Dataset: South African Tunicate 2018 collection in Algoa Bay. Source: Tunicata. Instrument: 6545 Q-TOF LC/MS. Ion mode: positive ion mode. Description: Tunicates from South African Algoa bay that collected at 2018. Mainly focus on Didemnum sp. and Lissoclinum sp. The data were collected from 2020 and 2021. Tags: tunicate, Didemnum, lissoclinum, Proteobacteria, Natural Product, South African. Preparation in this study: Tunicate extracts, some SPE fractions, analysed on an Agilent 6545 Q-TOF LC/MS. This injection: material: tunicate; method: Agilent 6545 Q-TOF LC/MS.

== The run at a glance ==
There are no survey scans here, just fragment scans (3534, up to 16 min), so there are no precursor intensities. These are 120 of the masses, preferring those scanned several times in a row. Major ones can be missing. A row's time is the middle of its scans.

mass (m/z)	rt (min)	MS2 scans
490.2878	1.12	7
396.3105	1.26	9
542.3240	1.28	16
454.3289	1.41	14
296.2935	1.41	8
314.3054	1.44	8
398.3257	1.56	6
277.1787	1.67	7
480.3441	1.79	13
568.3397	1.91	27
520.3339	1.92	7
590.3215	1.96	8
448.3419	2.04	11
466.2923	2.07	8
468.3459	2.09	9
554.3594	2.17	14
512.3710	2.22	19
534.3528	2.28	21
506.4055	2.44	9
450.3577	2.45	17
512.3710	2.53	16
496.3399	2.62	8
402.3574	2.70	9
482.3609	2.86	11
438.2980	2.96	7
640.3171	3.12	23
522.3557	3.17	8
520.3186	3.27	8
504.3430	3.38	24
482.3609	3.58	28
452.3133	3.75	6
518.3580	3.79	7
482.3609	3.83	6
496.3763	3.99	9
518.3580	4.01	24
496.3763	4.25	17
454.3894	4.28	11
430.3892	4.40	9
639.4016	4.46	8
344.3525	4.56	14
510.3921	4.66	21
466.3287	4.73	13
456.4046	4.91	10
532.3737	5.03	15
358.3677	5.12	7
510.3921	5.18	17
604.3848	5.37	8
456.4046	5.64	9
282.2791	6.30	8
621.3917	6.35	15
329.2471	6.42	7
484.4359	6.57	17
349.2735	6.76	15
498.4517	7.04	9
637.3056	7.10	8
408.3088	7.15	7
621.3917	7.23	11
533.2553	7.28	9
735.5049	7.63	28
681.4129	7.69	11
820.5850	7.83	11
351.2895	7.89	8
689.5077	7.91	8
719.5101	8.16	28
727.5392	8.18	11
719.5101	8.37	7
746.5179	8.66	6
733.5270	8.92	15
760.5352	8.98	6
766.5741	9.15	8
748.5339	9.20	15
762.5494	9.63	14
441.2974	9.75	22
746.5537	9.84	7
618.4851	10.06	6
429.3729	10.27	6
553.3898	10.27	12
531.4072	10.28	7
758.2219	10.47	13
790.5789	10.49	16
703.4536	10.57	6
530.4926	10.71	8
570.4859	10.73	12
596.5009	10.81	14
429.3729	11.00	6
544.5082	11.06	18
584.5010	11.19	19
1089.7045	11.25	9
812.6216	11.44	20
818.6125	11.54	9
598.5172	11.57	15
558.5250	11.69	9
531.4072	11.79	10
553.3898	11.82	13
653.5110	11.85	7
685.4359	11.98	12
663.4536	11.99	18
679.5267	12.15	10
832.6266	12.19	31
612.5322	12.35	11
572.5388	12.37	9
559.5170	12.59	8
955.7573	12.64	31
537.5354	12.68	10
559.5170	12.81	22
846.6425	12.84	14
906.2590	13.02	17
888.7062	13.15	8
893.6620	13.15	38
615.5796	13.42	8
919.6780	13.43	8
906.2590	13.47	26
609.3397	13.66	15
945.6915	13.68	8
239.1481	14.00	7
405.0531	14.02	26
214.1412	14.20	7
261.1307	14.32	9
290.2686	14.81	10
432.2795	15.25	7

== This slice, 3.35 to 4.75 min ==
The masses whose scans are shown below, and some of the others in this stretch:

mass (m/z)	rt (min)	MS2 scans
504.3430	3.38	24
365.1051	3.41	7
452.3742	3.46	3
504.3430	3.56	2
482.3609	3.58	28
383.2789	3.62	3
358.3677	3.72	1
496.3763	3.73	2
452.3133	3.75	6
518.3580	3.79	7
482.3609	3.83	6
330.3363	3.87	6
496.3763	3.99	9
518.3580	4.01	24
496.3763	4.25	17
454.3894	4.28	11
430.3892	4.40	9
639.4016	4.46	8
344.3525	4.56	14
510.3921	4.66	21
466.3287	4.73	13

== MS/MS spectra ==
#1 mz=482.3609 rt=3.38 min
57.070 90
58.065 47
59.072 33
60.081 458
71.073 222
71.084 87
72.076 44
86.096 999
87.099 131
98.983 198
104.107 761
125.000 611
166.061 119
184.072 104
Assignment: Likely formula C24H52NO6P ([M+H]+, ion C24H53NO6P+).
Assigned peaks:
184.072 = C5H15NO4P+
166.061 = C9H10O3+•
125.000 = C2H6O4P+
104.107 = C5H14NO+
98.983 = H4O4P+
86.096 = C5H12N+
60.081 = C3H10N+
58.065 = C3H8N+
57.070 = C4H9+

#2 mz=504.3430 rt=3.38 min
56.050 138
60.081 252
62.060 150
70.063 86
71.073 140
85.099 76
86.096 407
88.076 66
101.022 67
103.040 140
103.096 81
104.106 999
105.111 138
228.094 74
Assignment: Probably LPC O-16:0, C24H52NO6P, as [M+Na]+.
Assigned peaks:
104.106 = C5H14NO+
101.022 = C4H5O3+
88.076 = C4H10NO+
86.096 = C5H12N+
62.060 = C2H8NO+
60.081 = C3H10N+
56.050 = C3H6N+

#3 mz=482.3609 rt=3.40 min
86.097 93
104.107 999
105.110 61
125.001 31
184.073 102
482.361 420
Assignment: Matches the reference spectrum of LPC O-16:0: C24H52NO6P, ion [M+H]+.
Assigned peaks:
482.361 = C24H53NO6P+ (precursor)
184.073 = C5H15NO4P+
104.107 = C5H14NO+
86.097 = C5H12N+

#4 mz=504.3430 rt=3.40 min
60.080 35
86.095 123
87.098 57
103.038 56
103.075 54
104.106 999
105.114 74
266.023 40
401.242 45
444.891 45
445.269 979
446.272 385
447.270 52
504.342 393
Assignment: Tentatively the lipid LPC O-16:0 (C24H52NO6P, [M+Na]+).
Assigned peaks:
504.342 = C24H52NNaO6P+ (precursor)
445.269 = C21H43NaO6P+ (loss of C3H9N)
401.242 = C19H39NaO5P+
104.106 = C5H14NO+
103.075 = C5H11O2+
103.038 = C4H7O3+

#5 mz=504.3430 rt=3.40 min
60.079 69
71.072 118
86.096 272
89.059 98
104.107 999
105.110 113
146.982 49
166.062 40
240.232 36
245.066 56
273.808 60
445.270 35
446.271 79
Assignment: Tentatively the lipid LPC O-16:0 (C24H52NO6P, [M+Na]+).
Assigned peaks:
146.982 = C2H5NaO4P+
104.107 = C5H14NO+
86.096 = C5H12N+

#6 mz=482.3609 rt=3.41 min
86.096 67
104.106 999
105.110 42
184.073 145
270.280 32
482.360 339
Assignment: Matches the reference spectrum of LPC O-16:0: C24H52NO6P, ion [M+H]+. Branching and the place of the chain on the backbone are not determined.
Assigned peaks:
482.360 = C24H53NO6P+ (precursor)
184.073 = C5H15NO4P+
104.106 = C5H14NO+
86.096 = C5H12N+

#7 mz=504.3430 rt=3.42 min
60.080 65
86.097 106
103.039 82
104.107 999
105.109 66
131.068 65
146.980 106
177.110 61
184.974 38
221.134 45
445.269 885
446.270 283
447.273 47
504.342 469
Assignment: Tentatively the lipid LPC O-16:0 (C24H52NO6P, [M+Na]+).
Assigned peaks:
504.342 = C24H52NNaO6P+ (precursor)
445.269 = C21H43NaO6P+ (loss of C3H9N)
146.980 = C2H5NaO4P+
104.107 = C5H14NO+
103.039 = C4H7O3+
86.097 = C5H12N+
60.080 = C3H10N+

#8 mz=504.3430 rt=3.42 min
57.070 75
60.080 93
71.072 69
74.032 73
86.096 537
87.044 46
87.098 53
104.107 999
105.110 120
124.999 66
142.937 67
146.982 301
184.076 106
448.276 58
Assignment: Probably LPC O-16:0, C24H52NO6P, as [M+Na]+.
Assigned peaks:
448.276 = C20H44NNaO6P+ (loss of C4H8)
146.982 = C2H5NaO4P+
104.107 = C5H14NO+
87.044 = C4H7O2+
86.096 = C5H12N+
60.080 = C3H10N+
57.070 = C4H9+

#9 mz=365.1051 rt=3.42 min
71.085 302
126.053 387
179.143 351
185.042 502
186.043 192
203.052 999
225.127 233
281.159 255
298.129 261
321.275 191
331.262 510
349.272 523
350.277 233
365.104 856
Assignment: Tentative composition C12H22NaO11+.

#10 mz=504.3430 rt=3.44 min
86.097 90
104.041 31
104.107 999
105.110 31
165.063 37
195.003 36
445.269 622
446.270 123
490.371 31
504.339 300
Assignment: Tentatively the lipid LPC O-16:0 (C24H52NO6P, [M+Na]+).
Assigned peaks:
504.339 = C24H52NNaO6P+ (precursor)
445.269 = C21H43NaO6P+ (loss of C3H9N)
104.107 = C5H14NO+

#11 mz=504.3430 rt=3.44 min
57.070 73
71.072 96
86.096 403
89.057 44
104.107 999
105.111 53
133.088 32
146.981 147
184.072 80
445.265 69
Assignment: Tentatively the lipid LPC O-16:0 (C24H52NO6P, [M+Na]+).
Assigned peaks:
146.981 = C2H5NaO4P+
104.107 = C5H14NO+
86.096 = C5H12N+
57.070 = C4H9+

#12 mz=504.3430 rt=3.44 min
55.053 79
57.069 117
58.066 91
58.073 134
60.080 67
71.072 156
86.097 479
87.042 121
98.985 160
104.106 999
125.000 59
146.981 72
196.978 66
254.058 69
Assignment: Likely formula C24H52NO6P ([M+Na]+, ion C24H52NNaO6P+).
Assigned peaks:
146.981 = C2H5NaO4P+
104.106 = C5H14NO+
86.097 = C5H12N+
60.080 = C3H10N+
58.066 = C3H8N+
57.069 = C4H9+
55.053 = C4H7+

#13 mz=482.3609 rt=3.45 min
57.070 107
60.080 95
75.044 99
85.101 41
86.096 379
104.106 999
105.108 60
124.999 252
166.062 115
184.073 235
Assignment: [M+H]+ of LPC O-16:0, C24H52NO6P; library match, given at the level the spectrum supports.
Assigned peaks:
184.073 = C5H15NO4P+
124.999 = C2H6O4P+
104.106 = C5H14NO+
86.096 = C5H12N+
85.101 = C6H13+
75.044 = C3H7O2+
60.080 = C3H10N+
57.070 = C4H9+

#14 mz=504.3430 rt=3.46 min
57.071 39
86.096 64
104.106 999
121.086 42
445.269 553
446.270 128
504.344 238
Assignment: Tentatively the lipid LPC O-16:0 (C24H52NO6P, [M+Na]+).
Assigned peaks:
504.344 = C24H52NNaO6P+ (precursor)
445.269 = C21H43NaO6P+ (loss of C3H9N)
121.086 = C5H13O3+
104.106 = C5H14NO+
86.096 = C5H12N+

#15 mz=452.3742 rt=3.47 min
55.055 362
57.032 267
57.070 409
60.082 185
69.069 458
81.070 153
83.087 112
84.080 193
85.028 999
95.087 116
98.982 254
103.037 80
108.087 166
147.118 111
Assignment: Ion formula C27H50NO4+; adduct and structure open. A better scan would help confirm this.
Assigned peaks:
85.028 = C4H5O2+
84.080 = C5H10N+
81.070 = C6H9+
69.069 = C5H9+
57.070 = C4H9+
57.032 = C3H5O+
55.055 = C4H7+

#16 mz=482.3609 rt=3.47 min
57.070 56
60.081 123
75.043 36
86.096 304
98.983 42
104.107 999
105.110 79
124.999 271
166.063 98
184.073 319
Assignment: Likely formula C24H52NO6P ([M+H]+, ion C24H53NO6P+).
Assigned peaks:
184.073 = C5H15NO4P+
166.063 = C5H13NO3P+
124.999 = C2H6O4P+
104.107 = C5H14NO+
98.983 = H4O4P+
86.096 = C5H12N+
60.081 = C3H10N+
57.070 = C4H9+

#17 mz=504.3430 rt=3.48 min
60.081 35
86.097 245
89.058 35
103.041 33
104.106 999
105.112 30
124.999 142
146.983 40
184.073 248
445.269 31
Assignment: Probably LPC O-16:0, C24H52NO6P, as [M+Na]+. Another ion of the same compound would help confirm this.
Assigned peaks:
104.106 = C5H14NO+
86.097 = C5H12N+

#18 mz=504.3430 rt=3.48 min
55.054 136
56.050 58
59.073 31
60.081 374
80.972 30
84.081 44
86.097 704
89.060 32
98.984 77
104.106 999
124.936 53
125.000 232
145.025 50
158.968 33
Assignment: Likely formula C24H52NO6P ([M+Na]+, ion C24H52NNaO6P+). Class: Glycerophospholipids.
Assigned peaks:
104.106 = C5H14NO+
86.097 = C5H12N+
84.081 = C5H10N+
60.081 = C3H10N+
56.050 = C3H6N+
55.054 = C4H7+

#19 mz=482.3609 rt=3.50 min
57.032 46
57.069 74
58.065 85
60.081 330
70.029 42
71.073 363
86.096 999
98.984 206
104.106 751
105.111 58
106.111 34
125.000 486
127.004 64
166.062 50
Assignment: Likely formula C24H52NO6P ([M+H]+, ion C24H53NO6P+). Class: Glycerophospholipids.
Assigned peaks:
166.062 = C5H13NO3P+
125.000 = C2H6O4P+
104.106 = C5H14NO+
98.984 = H4O4P+
86.096 = C5H12N+
70.029 = C3H4NO+
60.081 = C3H10N+
58.065 = C3H8N+
57.069 = C4H9+
57.032 = C3H5O+

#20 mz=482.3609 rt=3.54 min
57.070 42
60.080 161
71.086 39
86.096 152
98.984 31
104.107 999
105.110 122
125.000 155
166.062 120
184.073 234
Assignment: Likely formula C24H52NO6P ([M+H]+, ion C24H53NO6P+).
Assigned peaks:
184.073 = C5H15NO4P+
166.062 = C5H13NO3P+
125.000 = C2H6O4P+
104.107 = C5H14NO+
86.096 = C5H12N+
60.080 = C3H10N+
57.070 = C4H9+

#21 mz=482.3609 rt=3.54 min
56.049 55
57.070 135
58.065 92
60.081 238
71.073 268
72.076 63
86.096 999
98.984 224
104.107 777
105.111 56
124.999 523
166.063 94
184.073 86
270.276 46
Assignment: Likely formula C24H52NO6P ([M+H]+, ion C24H53NO6P+). Class: Glycerophospholipids.
Assigned peaks:
184.073 = C5H15NO4P+
166.063 = C5H13NO3P+
124.999 = C2H6O4P+
104.107 = C5H14NO+
98.984 = H4O4P+
86.096 = C5H12N+
60.081 = C3H10N+
58.065 = C3H8N+
57.070 = C4H9+
56.049 = C3H6N+

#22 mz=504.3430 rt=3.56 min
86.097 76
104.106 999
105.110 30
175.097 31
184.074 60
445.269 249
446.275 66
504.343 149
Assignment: Elutes with scan 3, and the two masses fit one molecule, C24H52NO6P, as [M+H]+ there and [M+Na]+ here. Tentatively the lipid LPC O-16:0 (C24H52NO6P, [M+Na]+).
Assigned peaks:
504.343 = C24H52NNaO6P+ (precursor)
445.269 = C21H43NaO6P+ (loss of C3H9N)
104.106 = C5H14NO+

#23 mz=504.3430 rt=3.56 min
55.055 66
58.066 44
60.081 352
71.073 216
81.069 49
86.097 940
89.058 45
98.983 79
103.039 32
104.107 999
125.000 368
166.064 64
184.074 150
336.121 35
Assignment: Appears at about the same time as scan 3, and the two masses fit one molecule, C24H52NO6P, as [M+H]+ there and [M+Na]+ here. So this ion is probably C24H52NNaO6P+.
Assigned peaks:
104.107 = C5H14NO+
86.097 = C5H12N+
60.081 = C3H10N+
58.066 = C3H8N+

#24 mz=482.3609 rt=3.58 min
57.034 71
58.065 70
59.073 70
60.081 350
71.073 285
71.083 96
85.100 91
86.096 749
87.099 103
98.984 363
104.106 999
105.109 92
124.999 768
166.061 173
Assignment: Likely formula C24H52NO6P ([M+H]+, ion C24H53NO6P+).
Assigned peaks:
124.999 = C2H6O4P+
104.106 = C5H14NO+
98.984 = H4O4P+
86.096 = C5H12N+
85.100 = C6H13+
60.081 = C3H10N+
58.065 = C3H8N+
57.034 = C3H5O+

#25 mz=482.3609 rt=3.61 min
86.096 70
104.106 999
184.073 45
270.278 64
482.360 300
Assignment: Probably LPC O-16:0, C24H52NO6P, as [M+H]+.
Assigned peaks:
482.360 = C24H53NO6P+ (precursor)
270.278 = C17H36NO+
184.073 = C5H15NO4P+
104.106 = C5H14NO+
86.096 = C5H12N+

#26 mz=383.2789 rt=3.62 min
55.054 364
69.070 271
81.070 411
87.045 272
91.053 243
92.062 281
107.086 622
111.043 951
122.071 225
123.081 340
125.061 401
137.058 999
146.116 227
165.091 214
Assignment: Tentative composition C22H39O5+.
Ranked candidates for C22H38O5 [M+H]+:
CCCCCCCCCCCCCC=C1CC(OC(C)=O)C(CO)OC1=O 0.14
not listed 0.86
Assigned peaks:
165.091 = C10H13O2+
111.043 = C6H7O2+
107.086 = C8H11+
92.062 = C7H8+•
87.045 = C4H7O2+
81.070 = C6H9+
69.070 = C5H9+
55.054 = C4H7+

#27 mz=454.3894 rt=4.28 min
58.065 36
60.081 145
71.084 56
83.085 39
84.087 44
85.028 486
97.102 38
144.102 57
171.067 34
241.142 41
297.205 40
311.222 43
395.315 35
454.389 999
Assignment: acylcarnitine; CAR 20:1; C27H51NO4; [M+H]+.
Assigned peaks:
454.389 = C27H52NO4+ (precursor)
395.315 = C24H43O4+ (loss of C3H9N)
311.222 = C18H31O4+
297.205 = C17H29O4+
241.142 = C13H21O4+
144.102 = C7H14NO2+
97.102 = C7H13+
85.028 = C4H5O2+
83.085 = C6H11+
60.081 = C3H10N+
58.065 = C3H8N+

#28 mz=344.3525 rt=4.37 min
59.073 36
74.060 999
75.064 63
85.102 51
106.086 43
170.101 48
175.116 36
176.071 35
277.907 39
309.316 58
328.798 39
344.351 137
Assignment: Likely formula C21H45NO2 ([M+H]+, ion C21H46NO2+).
Ranked candidates for C21H45NO2 [M+H]+:
1-amino-3-octadecoxypropan-2-ol, CCCCCCCCCCCCCCCCCCOCC(O)CN 0.10
2-amino-3-octadecoxypropan-1-ol, CCCCCCCCCCCCCCCCCCOCC(N)CO 0.04
not listed 0.86
Assigned peaks:
344.351 = C21H46NO2+ (precursor)
106.086 = C4H12NO2+
85.102 = C6H13+
74.060 = C3H8NO+

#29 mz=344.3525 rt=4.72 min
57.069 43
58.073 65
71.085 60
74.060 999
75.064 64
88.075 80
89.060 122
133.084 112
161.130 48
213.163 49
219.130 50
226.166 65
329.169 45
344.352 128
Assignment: Tentative composition C21H46NO2+.
Assigned peaks:
344.352 = C21H46NO2+ (precursor)
88.075 = C4H10NO+
74.060 = C3H8NO+
71.085 = C5H11+
57.069 = C4H9+

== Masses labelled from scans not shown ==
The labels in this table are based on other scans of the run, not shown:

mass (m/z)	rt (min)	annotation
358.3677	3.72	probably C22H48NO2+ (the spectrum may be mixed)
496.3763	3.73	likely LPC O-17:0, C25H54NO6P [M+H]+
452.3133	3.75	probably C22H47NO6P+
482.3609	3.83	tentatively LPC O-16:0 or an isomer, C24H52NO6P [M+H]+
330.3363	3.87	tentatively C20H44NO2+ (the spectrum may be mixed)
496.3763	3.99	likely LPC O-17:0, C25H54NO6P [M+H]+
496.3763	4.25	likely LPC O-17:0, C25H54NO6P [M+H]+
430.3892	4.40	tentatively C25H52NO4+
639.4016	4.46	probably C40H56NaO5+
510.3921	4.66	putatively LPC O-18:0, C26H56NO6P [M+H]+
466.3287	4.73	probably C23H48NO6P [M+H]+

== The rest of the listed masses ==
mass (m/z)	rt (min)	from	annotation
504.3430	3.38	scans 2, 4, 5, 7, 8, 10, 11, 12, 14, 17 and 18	likely LPC O-16:0, C24H52NO6P [M+Na]+
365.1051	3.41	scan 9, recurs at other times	tentatively C12H22NaO11+ (perhaps background, or a peak's tail)
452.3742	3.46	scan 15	probably C27H50NO4+
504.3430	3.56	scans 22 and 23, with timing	probably [M+Na]+ of the molecule that gives 482.3609 (putatively LPC O-16:0)
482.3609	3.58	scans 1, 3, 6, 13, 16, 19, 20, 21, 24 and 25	putatively LPC O-16:0, C24H52NO6P [M+H]+
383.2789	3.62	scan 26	tentatively C22H39O5+
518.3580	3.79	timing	probably [M+Na]+ of the molecule that gives 496.3763 (likely LPC O-17:0)
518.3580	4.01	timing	probably [M+Na]+ of the molecule that gives 496.3763 (likely LPC O-17:0)
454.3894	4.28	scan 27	CAR 20:1, C27H51NO4 [M+H]+
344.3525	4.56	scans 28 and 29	probably C21H45NO2 [M+H]+

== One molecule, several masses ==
- At 3.58 min, 2 masses probably come from one molecule, putatively LPC O-16:0 (C24H52NO6P): 482.3609 [M+H]+ and 504.3430 [M+Na]+.
- At 3.73 min, 2 masses probably come from one molecule, likely LPC O-17:0 (C25H54NO6P): 496.3763 [M+H]+ and 518.3580 [M+Na]+.
- At 3.99 min, 2 masses probably come from one molecule, likely LPC O-17:0 (C25H54NO6P): 496.3763 [M+H]+ and 518.3580 [M+Na]+.